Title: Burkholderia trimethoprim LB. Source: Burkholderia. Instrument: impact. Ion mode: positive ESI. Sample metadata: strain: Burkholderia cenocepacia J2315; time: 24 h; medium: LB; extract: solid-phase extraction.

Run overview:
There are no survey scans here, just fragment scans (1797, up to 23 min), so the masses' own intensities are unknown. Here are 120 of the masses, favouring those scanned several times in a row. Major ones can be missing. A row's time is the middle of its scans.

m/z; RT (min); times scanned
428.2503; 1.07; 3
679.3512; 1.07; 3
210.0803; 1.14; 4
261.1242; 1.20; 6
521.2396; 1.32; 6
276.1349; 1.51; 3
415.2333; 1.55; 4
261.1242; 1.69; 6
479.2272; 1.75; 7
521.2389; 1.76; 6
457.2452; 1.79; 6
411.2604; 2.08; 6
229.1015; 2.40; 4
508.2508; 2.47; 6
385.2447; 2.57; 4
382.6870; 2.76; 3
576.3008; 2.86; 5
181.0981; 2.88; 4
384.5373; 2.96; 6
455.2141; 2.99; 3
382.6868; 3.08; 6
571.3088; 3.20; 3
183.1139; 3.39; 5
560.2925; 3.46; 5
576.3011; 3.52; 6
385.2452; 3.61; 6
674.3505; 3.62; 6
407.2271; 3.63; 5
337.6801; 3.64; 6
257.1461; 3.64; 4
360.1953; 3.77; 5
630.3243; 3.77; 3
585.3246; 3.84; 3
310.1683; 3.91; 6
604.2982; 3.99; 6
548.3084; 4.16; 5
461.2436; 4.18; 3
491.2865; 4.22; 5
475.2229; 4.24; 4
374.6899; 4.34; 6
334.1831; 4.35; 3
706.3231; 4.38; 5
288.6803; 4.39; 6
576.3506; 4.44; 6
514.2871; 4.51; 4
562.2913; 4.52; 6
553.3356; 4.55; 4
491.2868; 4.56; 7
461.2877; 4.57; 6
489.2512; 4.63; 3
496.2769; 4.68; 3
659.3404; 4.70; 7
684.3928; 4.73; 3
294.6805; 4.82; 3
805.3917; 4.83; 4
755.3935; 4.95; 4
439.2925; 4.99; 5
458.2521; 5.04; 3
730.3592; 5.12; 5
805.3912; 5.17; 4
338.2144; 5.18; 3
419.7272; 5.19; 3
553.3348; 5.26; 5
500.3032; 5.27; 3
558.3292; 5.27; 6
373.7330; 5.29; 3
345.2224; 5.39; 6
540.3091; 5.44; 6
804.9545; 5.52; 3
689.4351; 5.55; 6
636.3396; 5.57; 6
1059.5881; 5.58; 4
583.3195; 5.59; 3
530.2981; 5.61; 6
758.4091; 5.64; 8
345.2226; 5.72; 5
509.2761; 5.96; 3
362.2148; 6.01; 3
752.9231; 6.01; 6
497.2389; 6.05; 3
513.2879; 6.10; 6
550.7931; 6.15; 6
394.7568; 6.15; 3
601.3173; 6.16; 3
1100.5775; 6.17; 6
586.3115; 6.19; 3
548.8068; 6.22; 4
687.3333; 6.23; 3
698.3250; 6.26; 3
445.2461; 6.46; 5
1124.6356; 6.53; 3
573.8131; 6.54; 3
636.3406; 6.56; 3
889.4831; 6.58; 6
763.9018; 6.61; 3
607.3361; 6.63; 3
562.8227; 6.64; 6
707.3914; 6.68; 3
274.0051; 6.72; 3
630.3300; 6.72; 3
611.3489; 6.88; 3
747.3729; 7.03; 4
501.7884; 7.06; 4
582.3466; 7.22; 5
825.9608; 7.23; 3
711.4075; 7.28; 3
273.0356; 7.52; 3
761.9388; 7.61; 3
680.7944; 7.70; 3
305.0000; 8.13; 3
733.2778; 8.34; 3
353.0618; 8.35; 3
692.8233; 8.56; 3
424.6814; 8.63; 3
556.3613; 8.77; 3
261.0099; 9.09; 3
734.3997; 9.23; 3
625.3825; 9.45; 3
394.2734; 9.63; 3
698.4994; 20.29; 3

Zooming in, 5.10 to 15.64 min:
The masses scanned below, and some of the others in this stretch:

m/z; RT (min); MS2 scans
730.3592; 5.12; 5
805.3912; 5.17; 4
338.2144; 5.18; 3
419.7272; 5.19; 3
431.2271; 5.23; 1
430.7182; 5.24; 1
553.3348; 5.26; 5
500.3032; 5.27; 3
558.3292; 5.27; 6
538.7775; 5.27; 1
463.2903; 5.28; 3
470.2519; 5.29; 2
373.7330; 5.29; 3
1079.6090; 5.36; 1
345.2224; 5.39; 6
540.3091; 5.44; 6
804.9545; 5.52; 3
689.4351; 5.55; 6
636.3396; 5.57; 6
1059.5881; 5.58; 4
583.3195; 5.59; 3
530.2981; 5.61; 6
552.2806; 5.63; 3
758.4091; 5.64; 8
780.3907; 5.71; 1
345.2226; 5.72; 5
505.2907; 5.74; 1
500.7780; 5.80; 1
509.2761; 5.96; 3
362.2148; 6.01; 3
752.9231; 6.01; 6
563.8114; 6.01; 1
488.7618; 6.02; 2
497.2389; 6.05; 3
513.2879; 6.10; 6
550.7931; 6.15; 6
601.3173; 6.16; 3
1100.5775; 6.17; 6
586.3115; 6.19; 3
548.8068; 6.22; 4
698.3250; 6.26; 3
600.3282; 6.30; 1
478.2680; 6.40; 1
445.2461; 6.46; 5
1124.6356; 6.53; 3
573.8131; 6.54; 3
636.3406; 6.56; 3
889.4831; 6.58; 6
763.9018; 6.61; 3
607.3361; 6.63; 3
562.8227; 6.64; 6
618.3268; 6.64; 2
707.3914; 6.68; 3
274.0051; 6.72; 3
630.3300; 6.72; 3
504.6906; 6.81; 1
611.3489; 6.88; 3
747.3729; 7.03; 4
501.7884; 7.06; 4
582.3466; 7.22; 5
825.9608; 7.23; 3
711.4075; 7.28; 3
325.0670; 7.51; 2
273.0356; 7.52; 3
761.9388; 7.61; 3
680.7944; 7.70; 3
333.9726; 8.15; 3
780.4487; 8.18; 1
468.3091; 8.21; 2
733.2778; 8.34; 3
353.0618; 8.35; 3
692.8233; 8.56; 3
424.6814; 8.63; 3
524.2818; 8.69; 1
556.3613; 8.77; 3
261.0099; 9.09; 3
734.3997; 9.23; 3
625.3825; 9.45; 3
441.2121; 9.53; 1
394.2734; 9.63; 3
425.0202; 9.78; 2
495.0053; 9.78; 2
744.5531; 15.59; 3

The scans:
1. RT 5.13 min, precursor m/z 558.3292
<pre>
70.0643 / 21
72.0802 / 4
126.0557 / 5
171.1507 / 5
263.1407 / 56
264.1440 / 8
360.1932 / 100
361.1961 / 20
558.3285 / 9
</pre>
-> [M+H]+ of C29H43N5O6; probably CC(C)C(N)C(=O)NC(C(=O)N1CCCC1C(=O)N1CCCC1C(=O)NC(Cc1ccccc1)C(=O)O)C(C)C or a near isomer. Estimated probability 0.79. Likely class: Polypeptides.
Peak formulas, by exact mass: 558.3285 = C29H44N5O6+ (precursor); 263.1407 = C14H19N2O3+; 171.1507 = C9H19N2O+; 126.0557 = C6H8NO2+; 70.0643 = C4H8N+

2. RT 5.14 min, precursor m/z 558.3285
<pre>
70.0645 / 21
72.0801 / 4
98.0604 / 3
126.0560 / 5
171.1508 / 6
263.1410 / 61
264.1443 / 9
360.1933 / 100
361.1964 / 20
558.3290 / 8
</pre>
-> [M+H]+ of C29H43N5O6; probably CC(C)C(N)C(=O)NC(C(=O)N1CCCC1C(=O)N1CCCC1C(=O)NC(Cc1ccccc1)C(=O)O)C(C)C or a near isomer. Estimated probability 0.79. Likely class: Polypeptides.
Peak formulas, by exact mass: 558.3290 = C29H44N5O6+ (precursor); 360.1933 = C19H26N3O4+; 263.1410 = C14H19N2O3+; 171.1508 = C9H19N2O+; 126.0560 = C6H8NO2+; 70.0645 = C4H8N+

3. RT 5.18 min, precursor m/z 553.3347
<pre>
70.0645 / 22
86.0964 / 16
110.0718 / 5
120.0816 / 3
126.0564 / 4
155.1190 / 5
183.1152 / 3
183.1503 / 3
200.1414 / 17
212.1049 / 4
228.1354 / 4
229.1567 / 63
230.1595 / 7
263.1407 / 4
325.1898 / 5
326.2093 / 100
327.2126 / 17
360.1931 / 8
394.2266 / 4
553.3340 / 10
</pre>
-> Tentatively CCC(C)C(NC(=O)C(N)CC(N)=O)C(=O)N1CCCC1C(=O)N1CCCC1C(=O)NC(CC(C)C)C(=O)O or a related isomer (C26H44N6O7, [M+H]+). Estimated probability 0.53. Likely class: Polypeptides.
Peak formulas, by exact mass: 553.3340 = C26H45N6O7+ (precursor); 394.2266 = C21H32NO6+; 326.2093 = C16H28N3O4+; 325.1898 = C15H25N4O4+; 263.1407 = C14H19N2O3+; 212.1049 = C9H14N3O3+; 200.1414 = C9H18N3O2+; 155.1190 = C8H15N2O+; 126.0564 = C6H8NO2+; 110.0718 = C5H8N3+; 86.0964 = C5H12N+; 70.0645 = C4H8N+

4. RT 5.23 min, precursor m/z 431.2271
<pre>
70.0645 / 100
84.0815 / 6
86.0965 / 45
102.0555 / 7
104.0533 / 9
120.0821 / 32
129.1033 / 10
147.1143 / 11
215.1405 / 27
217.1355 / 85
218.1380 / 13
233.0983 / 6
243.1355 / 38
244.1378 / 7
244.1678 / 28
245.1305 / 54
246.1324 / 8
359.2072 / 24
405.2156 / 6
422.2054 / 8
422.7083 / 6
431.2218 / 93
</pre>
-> By mass alone: 120.0821 C8H10N+, 102.0555 C4H8NO2+, 86.0965 C5H12N+, 84.0815 C5H10N+, 70.0645 C4H8N+. Commonly read as 120.0821 (phenylalanine immonium), 86.0965 (leucine or isoleucine immonium), 70.0645 (proline immonium), though other structures fit.

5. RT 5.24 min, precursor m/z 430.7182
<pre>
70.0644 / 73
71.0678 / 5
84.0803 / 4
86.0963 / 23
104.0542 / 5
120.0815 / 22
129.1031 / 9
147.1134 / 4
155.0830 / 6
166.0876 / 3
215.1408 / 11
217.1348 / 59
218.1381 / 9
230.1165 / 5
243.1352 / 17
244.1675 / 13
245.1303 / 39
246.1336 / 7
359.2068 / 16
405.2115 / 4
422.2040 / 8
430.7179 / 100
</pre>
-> By mass alone: 120.0815 C8H10N+, 86.0963 C5H12N+, 84.0803 C5H10N+, 70.0644 C4H8N+. Commonly read as 120.0815 (phenylalanine immonium), 86.0963 (leucine or isoleucine immonium), 70.0644 (proline immonium), though other structures fit.

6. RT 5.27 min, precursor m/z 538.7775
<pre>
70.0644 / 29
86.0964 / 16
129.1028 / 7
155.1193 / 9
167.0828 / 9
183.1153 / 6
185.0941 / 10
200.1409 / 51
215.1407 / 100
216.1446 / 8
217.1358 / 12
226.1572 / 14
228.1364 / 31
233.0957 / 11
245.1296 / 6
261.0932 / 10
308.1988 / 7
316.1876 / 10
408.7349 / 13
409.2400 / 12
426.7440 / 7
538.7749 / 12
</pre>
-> By mass alone: 86.0964 C5H12N+, 70.0644 C4H8N+. Commonly read as 86.0964 (leucine or isoleucine immonium), 70.0644 (proline immonium), though other structures fit.

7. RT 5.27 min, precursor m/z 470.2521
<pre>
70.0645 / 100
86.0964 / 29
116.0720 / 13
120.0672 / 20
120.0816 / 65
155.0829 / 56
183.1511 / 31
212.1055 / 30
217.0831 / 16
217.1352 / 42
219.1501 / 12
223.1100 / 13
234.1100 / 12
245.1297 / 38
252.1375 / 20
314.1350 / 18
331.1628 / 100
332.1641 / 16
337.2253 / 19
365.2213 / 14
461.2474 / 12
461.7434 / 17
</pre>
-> By mass alone: 120.0816 C8H10N+, 116.0720 C5H10NO2+, 86.0964 C5H12N+, 70.0645 C4H8N+. Commonly read as 120.0816 (phenylalanine immonium), 86.0964 (leucine or isoleucine immonium), 70.0645 (proline immonium), though other structures fit.

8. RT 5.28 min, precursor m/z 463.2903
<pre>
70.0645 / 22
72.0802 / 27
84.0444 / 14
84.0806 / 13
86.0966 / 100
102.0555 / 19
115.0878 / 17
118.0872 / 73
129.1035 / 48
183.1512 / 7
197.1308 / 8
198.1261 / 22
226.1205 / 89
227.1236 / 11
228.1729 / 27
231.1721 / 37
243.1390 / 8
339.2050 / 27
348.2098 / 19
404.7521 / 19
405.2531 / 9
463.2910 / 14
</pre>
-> By mass alone: 118.0872 C5H12NO2+, 115.0878 C5H11N2O+, 102.0555 C4H8NO2+, 86.0966 C5H12N+, 84.0806 C5H10N+, 72.0802 C4H10N+, 70.0645 C4H8N+. Commonly read as 86.0966 (leucine or isoleucine immonium), 70.0645 (proline immonium), though other structures fit.

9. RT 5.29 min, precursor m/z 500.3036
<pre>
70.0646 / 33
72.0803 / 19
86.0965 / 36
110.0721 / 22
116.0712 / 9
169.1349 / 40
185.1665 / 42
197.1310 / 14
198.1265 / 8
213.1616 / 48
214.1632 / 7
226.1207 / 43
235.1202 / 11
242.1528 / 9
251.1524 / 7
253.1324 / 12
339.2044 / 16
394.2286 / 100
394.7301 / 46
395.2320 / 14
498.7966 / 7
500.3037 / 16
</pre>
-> By mass alone: 116.0712 C5H10NO2+, 86.0965 C5H12N+, 72.0803 C4H10N+, 70.0646 C4H8N+. Commonly read as 86.0965 (leucine or isoleucine immonium), 70.0646 (proline immonium), though other structures fit.

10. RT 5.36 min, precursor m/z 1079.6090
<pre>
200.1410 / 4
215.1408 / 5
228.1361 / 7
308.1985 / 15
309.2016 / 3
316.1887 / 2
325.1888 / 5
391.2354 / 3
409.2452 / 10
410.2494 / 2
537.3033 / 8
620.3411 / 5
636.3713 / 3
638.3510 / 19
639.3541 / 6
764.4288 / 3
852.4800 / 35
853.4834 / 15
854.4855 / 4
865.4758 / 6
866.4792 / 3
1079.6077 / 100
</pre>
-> Tentatively CCC(C)C(NC(=O)C(N)CC(N)=O)C(=O)N1CCCC1C(=O)N1CCCC1C(=O)NC(CC(C)C)C(=O)NC(C(=O)NC(CCC(N)=O)C(=O)NC(C(=O)N1CCCC1C(=O)NC(C(=O)O)C(C)C)C(C)O)C(C)O or a related isomer (C49H82N12O15, [M+H]+). Estimated probability 0.51. Likely class: Polypeptides.
Peak formulas, by exact mass: 1079.6077 = C49H83N12O15+ (precursor); 228.1361 = C10H18N3O3+; 215.1408 = C10H19N2O3+; 200.1410 = C9H18N3O2+
Ranked candidates for C49H82N12O15 [M+H]+: 0.23 CCC(C)C(NC(=O)C(N)CC(N)=O)C(=O)N1CCCC1C(=O)N1CCCC1C(=O)NC(CC(C)C)C(=O)NC(C(=O)NC(CCC(N)=O)C(=O)NC(C(=O)N1CCCC1C(=O)NC(C(=O)O)C(C)C)C(C)O)C(C)O; 0.77 other

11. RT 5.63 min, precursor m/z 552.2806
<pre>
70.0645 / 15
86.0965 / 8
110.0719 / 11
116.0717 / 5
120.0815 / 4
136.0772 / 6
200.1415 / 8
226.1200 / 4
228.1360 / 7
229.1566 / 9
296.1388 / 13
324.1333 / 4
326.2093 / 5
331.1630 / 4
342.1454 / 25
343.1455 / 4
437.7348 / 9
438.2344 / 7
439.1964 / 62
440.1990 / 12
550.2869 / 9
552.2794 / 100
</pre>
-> Likely formula C27H39N5O6 ([M+Na]+, ion C27H39N5NaO6+). Estimated probability 0.90.
Peak formulas, by exact mass: 552.2794 = C27H39N5NaO6+ (precursor); 136.0772 = C8H10NO+; 120.0815 = C8H10N+; 116.0717 = C5H10NO2+; 110.0719 = C5H8N3+; 86.0965 = C5H12N+; 70.0645 = C4H8N+
Ranked candidates for C27H39N5O6 [M+Na]+: 0.06 CC(C)CC(NC(=O)C1CCCN1C(=O)C(Cc1ccccc1)NC(=O)C1CCCN1C(=O)CN)C(=O)O; 0.06 CCC(C)C(NC(=O)C1CCCN1C(=O)C(Cc1ccccc1)NC(=O)C1CCCN1C(=O)CN)C(=O)O; 0.05 CCC(C)C(NC(=O)C1CCCN1C(=O)C(Cc1ccccc1)NC(=O)CNC(=O)C1CCCN1)C(=O)O (in silico); 0.83 other

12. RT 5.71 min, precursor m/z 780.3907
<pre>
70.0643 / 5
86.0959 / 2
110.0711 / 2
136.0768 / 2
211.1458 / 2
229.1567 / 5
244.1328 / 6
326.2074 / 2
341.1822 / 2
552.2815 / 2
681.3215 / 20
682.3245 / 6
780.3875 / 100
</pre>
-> By mass alone: 86.0959 C5H12N+, 70.0643 C4H8N+. Commonly read as 70.0643 (proline immonium), though other structures fit.

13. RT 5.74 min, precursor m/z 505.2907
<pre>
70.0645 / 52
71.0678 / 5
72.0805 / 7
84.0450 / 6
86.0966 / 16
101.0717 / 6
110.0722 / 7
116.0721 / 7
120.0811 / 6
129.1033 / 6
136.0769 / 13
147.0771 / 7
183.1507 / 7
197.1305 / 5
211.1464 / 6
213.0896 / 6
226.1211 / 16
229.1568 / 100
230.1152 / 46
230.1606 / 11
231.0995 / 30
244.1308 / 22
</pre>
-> By mass alone: 116.0721 C5H10NO2+, 101.0717 C4H9N2O+, 86.0966 C5H12N+, 84.0450 C4H6NO+, 72.0805 C4H10N+, 70.0645 C4H8N+. Commonly read as 86.0966 (leucine or isoleucine immonium), 70.0645 (proline immonium), though other structures fit.

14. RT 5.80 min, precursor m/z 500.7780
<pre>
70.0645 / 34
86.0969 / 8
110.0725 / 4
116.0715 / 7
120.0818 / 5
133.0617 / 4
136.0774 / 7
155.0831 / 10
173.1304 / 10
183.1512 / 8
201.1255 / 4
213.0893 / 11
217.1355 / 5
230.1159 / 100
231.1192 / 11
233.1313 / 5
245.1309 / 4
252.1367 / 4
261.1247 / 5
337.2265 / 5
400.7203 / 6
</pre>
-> By mass alone: 136.0774 C8H10NO+, 116.0715 C5H10NO2+, 86.0969 C5H12N+, 70.0645 C4H8N+. Commonly read as 70.0645 (proline immonium), though other structures fit.

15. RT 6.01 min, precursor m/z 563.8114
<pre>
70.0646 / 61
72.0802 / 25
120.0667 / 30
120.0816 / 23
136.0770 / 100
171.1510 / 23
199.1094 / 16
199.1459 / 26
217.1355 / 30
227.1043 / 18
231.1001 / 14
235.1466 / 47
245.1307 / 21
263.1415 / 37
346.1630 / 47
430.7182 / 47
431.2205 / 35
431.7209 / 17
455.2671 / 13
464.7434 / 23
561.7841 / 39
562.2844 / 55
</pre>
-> By mass alone: 120.0816 C8H10N+, 72.0802 C4H10N+, 70.0646 C4H8N+. Commonly read as 120.0816 (phenylalanine immonium), 70.0646 (proline immonium), though other structures fit.

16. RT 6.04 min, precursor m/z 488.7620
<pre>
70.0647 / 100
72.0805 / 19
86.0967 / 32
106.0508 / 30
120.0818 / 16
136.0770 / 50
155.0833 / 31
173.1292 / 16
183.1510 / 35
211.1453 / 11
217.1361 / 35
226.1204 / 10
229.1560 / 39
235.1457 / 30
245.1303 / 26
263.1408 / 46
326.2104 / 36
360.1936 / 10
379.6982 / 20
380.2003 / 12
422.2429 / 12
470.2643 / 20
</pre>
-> By mass alone: 120.0818 C8H10N+, 106.0508 C3H8NO3+, 86.0967 C5H12N+, 72.0805 C4H10N+, 70.0647 C4H8N+. Commonly read as 120.0818 (phenylalanine immonium), 86.0967 (leucine or isoleucine immonium), 70.0647 (proline immonium), though other structures fit.

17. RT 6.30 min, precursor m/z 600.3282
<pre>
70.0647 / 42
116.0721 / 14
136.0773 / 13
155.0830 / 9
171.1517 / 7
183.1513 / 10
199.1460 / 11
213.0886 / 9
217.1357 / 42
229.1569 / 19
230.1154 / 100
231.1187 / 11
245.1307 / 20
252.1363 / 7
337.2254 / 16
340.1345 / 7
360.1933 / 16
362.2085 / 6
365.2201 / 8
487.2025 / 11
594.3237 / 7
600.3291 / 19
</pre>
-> By mass alone: 171.1517 C9H19N2O+, 116.0721 C5H10NO2+, 70.0647 C4H8N+. Commonly read as 70.0647 (proline immonium), though other structures fit.

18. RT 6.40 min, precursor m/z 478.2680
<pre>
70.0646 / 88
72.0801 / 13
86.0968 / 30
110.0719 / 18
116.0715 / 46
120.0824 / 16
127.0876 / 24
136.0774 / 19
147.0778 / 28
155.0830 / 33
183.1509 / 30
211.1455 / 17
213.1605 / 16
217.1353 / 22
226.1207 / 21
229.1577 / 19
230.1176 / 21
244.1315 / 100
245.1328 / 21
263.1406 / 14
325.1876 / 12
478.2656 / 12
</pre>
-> By mass alone: 136.0774 C8H10NO+, 120.0824 C8H10N+, 116.0715 C5H10NO2+, 86.0968 C5H12N+, 72.0801 C4H10N+, 70.0646 C4H8N+. Commonly read as 136.0774 (tyrosine immonium), 120.0824 (phenylalanine immonium), 86.0968 (leucine or isoleucine immonium), though other structures fit.

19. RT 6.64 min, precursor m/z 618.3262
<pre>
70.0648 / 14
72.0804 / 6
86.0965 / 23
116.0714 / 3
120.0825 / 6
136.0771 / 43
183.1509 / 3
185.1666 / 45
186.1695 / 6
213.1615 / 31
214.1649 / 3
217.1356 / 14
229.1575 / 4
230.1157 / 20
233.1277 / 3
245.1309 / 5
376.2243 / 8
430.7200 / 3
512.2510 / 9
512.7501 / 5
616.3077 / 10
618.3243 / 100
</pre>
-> By mass alone: 120.0825 C8H10N+, 116.0714 C5H10NO2+, 86.0965 C5H12N+, 72.0804 C4H10N+, 70.0648 C4H8N+. Commonly read as 86.0965 (leucine or isoleucine immonium), 70.0648 (proline immonium), though other structures fit.

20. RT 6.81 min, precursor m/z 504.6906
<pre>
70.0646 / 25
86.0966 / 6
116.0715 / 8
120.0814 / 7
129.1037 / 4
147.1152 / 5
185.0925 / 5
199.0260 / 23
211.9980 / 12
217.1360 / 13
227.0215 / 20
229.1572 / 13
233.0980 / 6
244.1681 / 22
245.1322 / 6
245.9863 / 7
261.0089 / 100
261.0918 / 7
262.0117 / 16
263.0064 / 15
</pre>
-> By mass alone: 120.0814 C8H10N+, 116.0715 C5H10NO2+, 86.0966 C5H12N+, 70.0646 C4H8N+. Commonly read as 70.0646 (proline immonium), though other structures fit.

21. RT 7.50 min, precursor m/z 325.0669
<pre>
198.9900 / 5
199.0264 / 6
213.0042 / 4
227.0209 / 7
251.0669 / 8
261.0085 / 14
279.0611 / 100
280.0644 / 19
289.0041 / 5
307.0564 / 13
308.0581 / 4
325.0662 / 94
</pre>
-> Losses from the precursor: H2O to 307.0564, CH2O2 to 279.0611.

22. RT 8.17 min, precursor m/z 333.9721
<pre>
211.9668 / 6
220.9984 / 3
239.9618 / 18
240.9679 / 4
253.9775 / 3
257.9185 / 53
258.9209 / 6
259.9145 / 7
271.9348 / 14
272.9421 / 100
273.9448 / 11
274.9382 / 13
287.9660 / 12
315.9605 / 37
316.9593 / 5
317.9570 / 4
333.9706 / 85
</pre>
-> Likely inorganic or metal-containing ion. Estimated probability 0.80.

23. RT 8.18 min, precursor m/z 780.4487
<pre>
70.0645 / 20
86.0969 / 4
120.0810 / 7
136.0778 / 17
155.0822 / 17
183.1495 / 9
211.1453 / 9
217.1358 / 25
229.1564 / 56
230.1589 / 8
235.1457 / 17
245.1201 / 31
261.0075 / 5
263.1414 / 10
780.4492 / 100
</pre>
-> By mass alone: 86.0969 C5H12N+, 70.0645 C4H8N+. Commonly read as 70.0645 (proline immonium), though other structures fit.

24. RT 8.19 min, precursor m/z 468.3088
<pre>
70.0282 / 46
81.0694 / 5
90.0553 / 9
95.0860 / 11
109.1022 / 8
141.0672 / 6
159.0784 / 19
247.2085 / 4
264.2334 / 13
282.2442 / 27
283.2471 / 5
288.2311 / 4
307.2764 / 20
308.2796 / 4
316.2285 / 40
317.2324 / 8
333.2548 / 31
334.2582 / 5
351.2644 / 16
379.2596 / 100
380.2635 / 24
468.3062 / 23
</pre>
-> By mass alone: 109.1022 C8H13+, 95.0860 C7H11+, 90.0553 C3H8NO2+, 70.0282 C3H4NO+.

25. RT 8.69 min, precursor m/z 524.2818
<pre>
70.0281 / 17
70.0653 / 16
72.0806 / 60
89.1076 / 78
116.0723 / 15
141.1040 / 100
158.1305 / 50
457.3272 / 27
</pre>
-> By mass alone: 141.1040 C7H13N2O+, 116.0723 C5H10NO2+, 89.1076 C4H13N2+, 72.0806 C4H10N+, 70.0653 C4H8N+, 70.0281 C3H4NO+. Commonly read as 70.0653 (proline immonium), though other structures fit.

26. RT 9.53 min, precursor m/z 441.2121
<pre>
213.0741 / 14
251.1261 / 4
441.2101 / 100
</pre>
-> Likely formula C20H34O9 ([M+Na]+, ion C20H34NaO9+). Estimated probability 0.97.
Peak formulas, by exact mass: 441.2101 = C20H34NaO9+ (precursor); 251.1261 = C12H20NaO4+; 213.0741 = C8H14NaO5+

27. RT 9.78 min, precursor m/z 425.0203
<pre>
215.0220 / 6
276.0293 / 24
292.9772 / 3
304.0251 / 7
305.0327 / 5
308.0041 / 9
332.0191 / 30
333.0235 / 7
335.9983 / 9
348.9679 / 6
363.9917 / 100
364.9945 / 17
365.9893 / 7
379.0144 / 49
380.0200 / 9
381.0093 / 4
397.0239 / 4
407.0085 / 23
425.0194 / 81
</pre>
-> Losses from the precursor: H2O to 407.0085, CH2O2 to 379.0144.

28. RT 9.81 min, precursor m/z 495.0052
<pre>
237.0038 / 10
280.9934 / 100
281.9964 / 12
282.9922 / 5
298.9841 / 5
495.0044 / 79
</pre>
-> Tentative formulas, best first: C17H12NaO16+ 0.09.

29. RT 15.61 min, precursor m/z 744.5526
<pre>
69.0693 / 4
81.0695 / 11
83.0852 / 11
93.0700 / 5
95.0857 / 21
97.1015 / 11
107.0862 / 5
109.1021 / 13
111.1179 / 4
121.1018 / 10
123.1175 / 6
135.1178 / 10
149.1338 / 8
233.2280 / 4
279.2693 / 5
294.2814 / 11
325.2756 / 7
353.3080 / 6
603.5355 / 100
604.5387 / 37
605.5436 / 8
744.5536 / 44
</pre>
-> Probably PE 36:2, C41H78NO8P, as [M+H]+. Estimated probability 0.75.
Peak formulas, by exact mass: 744.5536 = C41H79NO8P+ (precursor); 603.5355 = C39H71O4+; 353.3080 = C22H41O3+; 325.2756 = C20H37O3+; 294.2814 = C19H36NO+; 279.2693 = C19H35O+; 233.2280 = C17H29+; 149.1338 = C11H17+; 135.1178 = C10H15+; 123.1175 = C9H15+; 121.1018 = C9H13+; 109.1021 = C8H13+; 107.0862 = C8H11+; 97.1015 = C7H13+; 95.0857 = C7H11+; 93.0700 = C7H9+; 83.0852 = C6H11+; 81.0695 = C6H9+

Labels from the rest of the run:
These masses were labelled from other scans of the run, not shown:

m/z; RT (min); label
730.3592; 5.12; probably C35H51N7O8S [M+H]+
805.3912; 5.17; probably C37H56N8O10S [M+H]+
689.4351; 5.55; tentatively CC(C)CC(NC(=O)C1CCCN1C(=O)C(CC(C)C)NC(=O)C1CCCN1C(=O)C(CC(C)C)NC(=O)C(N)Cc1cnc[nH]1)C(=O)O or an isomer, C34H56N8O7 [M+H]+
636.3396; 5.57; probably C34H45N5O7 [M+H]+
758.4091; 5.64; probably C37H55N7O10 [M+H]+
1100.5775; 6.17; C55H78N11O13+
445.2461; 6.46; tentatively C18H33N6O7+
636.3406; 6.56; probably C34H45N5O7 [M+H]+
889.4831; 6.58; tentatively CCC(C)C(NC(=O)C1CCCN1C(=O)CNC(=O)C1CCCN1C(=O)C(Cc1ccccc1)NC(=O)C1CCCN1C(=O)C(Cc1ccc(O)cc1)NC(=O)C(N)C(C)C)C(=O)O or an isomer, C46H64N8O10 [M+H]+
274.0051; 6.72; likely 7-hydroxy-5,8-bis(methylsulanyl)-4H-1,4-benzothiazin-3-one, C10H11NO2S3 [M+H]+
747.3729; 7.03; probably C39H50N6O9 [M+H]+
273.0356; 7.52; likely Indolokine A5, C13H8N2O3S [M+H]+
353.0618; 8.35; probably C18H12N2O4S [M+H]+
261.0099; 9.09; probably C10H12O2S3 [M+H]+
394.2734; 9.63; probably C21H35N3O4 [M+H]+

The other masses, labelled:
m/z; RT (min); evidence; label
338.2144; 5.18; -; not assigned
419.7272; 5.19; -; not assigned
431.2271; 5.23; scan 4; not assigned
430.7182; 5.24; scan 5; not assigned
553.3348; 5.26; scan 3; tentatively CCC(C)C(NC(=O)C(N)CC(N)=O)C(=O)N1CCCC1C(=O)N1CCCC1C(=O)NC(CC(C)C)C(=O)O or an isomer, C26H44N6O7 [M+H]+
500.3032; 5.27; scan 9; not assigned
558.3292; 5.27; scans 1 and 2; likely CC(C)C(N)C(=O)NC(C(=O)N1CCCC1C(=O)N1CCCC1C(=O)NC(Cc1ccccc1)C(=O)O)C(C)C or an isomer, C29H43N5O6 [M+H]+
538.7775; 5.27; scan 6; not assigned
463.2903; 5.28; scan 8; not assigned
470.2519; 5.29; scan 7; not assigned
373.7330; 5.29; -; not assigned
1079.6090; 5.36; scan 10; tentatively CCC(C)C(NC(=O)C(N)CC(N)=O)C(=O)N1CCCC1C(=O)N1CCCC1C(=O)NC(CC(C)C)C(=O)NC(C(=O)NC(CCC(N)=O)C(=O)NC(C(=O)N1CCCC1C(=O)NC(C(=O)O)C(C)C)C(C)O)C(C)O or an isomer, C49H82N12O15 [M+H]+
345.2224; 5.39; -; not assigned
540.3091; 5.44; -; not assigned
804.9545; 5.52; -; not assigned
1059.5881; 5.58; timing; probably [2M+H]+ of the molecule that gives 552.2806 (C27H39N5O6)
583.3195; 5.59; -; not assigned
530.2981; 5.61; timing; probably [M+H]+ of the molecule that gives 552.2806 (C27H39N5O6)
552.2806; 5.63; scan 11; probably C27H39N5O6 [M+Na]+
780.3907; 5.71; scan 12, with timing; probably [M+Na]+ of the molecule that gives 758.4091 (C37H55N7O10)
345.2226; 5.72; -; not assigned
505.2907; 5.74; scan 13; not assigned
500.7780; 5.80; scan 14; not assigned
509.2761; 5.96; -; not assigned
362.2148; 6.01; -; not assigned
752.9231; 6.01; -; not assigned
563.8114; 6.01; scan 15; not assigned
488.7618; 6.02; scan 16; not assigned
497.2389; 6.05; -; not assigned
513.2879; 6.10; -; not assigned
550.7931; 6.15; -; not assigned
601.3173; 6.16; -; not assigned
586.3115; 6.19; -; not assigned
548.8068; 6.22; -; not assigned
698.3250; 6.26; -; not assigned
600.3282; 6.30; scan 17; not assigned
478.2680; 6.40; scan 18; not assigned
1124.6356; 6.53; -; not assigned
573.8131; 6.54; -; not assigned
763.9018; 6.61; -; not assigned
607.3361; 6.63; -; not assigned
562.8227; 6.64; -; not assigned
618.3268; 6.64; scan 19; not assigned
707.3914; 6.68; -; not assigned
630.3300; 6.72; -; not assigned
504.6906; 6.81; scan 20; not assigned
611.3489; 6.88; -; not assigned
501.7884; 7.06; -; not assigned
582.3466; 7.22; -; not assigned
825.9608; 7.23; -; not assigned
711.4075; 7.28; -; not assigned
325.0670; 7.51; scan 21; not assigned
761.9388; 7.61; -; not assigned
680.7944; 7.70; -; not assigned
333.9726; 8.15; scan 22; probably an inorganic or metal-containing ion
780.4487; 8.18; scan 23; not assigned
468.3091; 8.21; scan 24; not assigned
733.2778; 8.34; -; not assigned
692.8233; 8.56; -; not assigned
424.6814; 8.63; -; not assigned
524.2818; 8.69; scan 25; not assigned
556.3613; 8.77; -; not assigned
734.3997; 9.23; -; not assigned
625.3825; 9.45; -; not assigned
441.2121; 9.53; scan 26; probably C20H34O9 [M+Na]+
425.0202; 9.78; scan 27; not assigned
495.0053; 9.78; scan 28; not assigned
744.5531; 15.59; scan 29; likely PE 36:2, C41H78NO8P [M+H]+

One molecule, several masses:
- At 5.63 min, 3 masses probably come from one molecule, C27H39N5O6: 552.2806 [M+Na]+, 530.2981 [M+H]+ and 1059.5881 [2M+H]+.
- At 5.64 min, 2 masses probably come from one molecule, C37H55N7O10: 758.4091 [M+H]+ and 780.3907 [M+Na]+.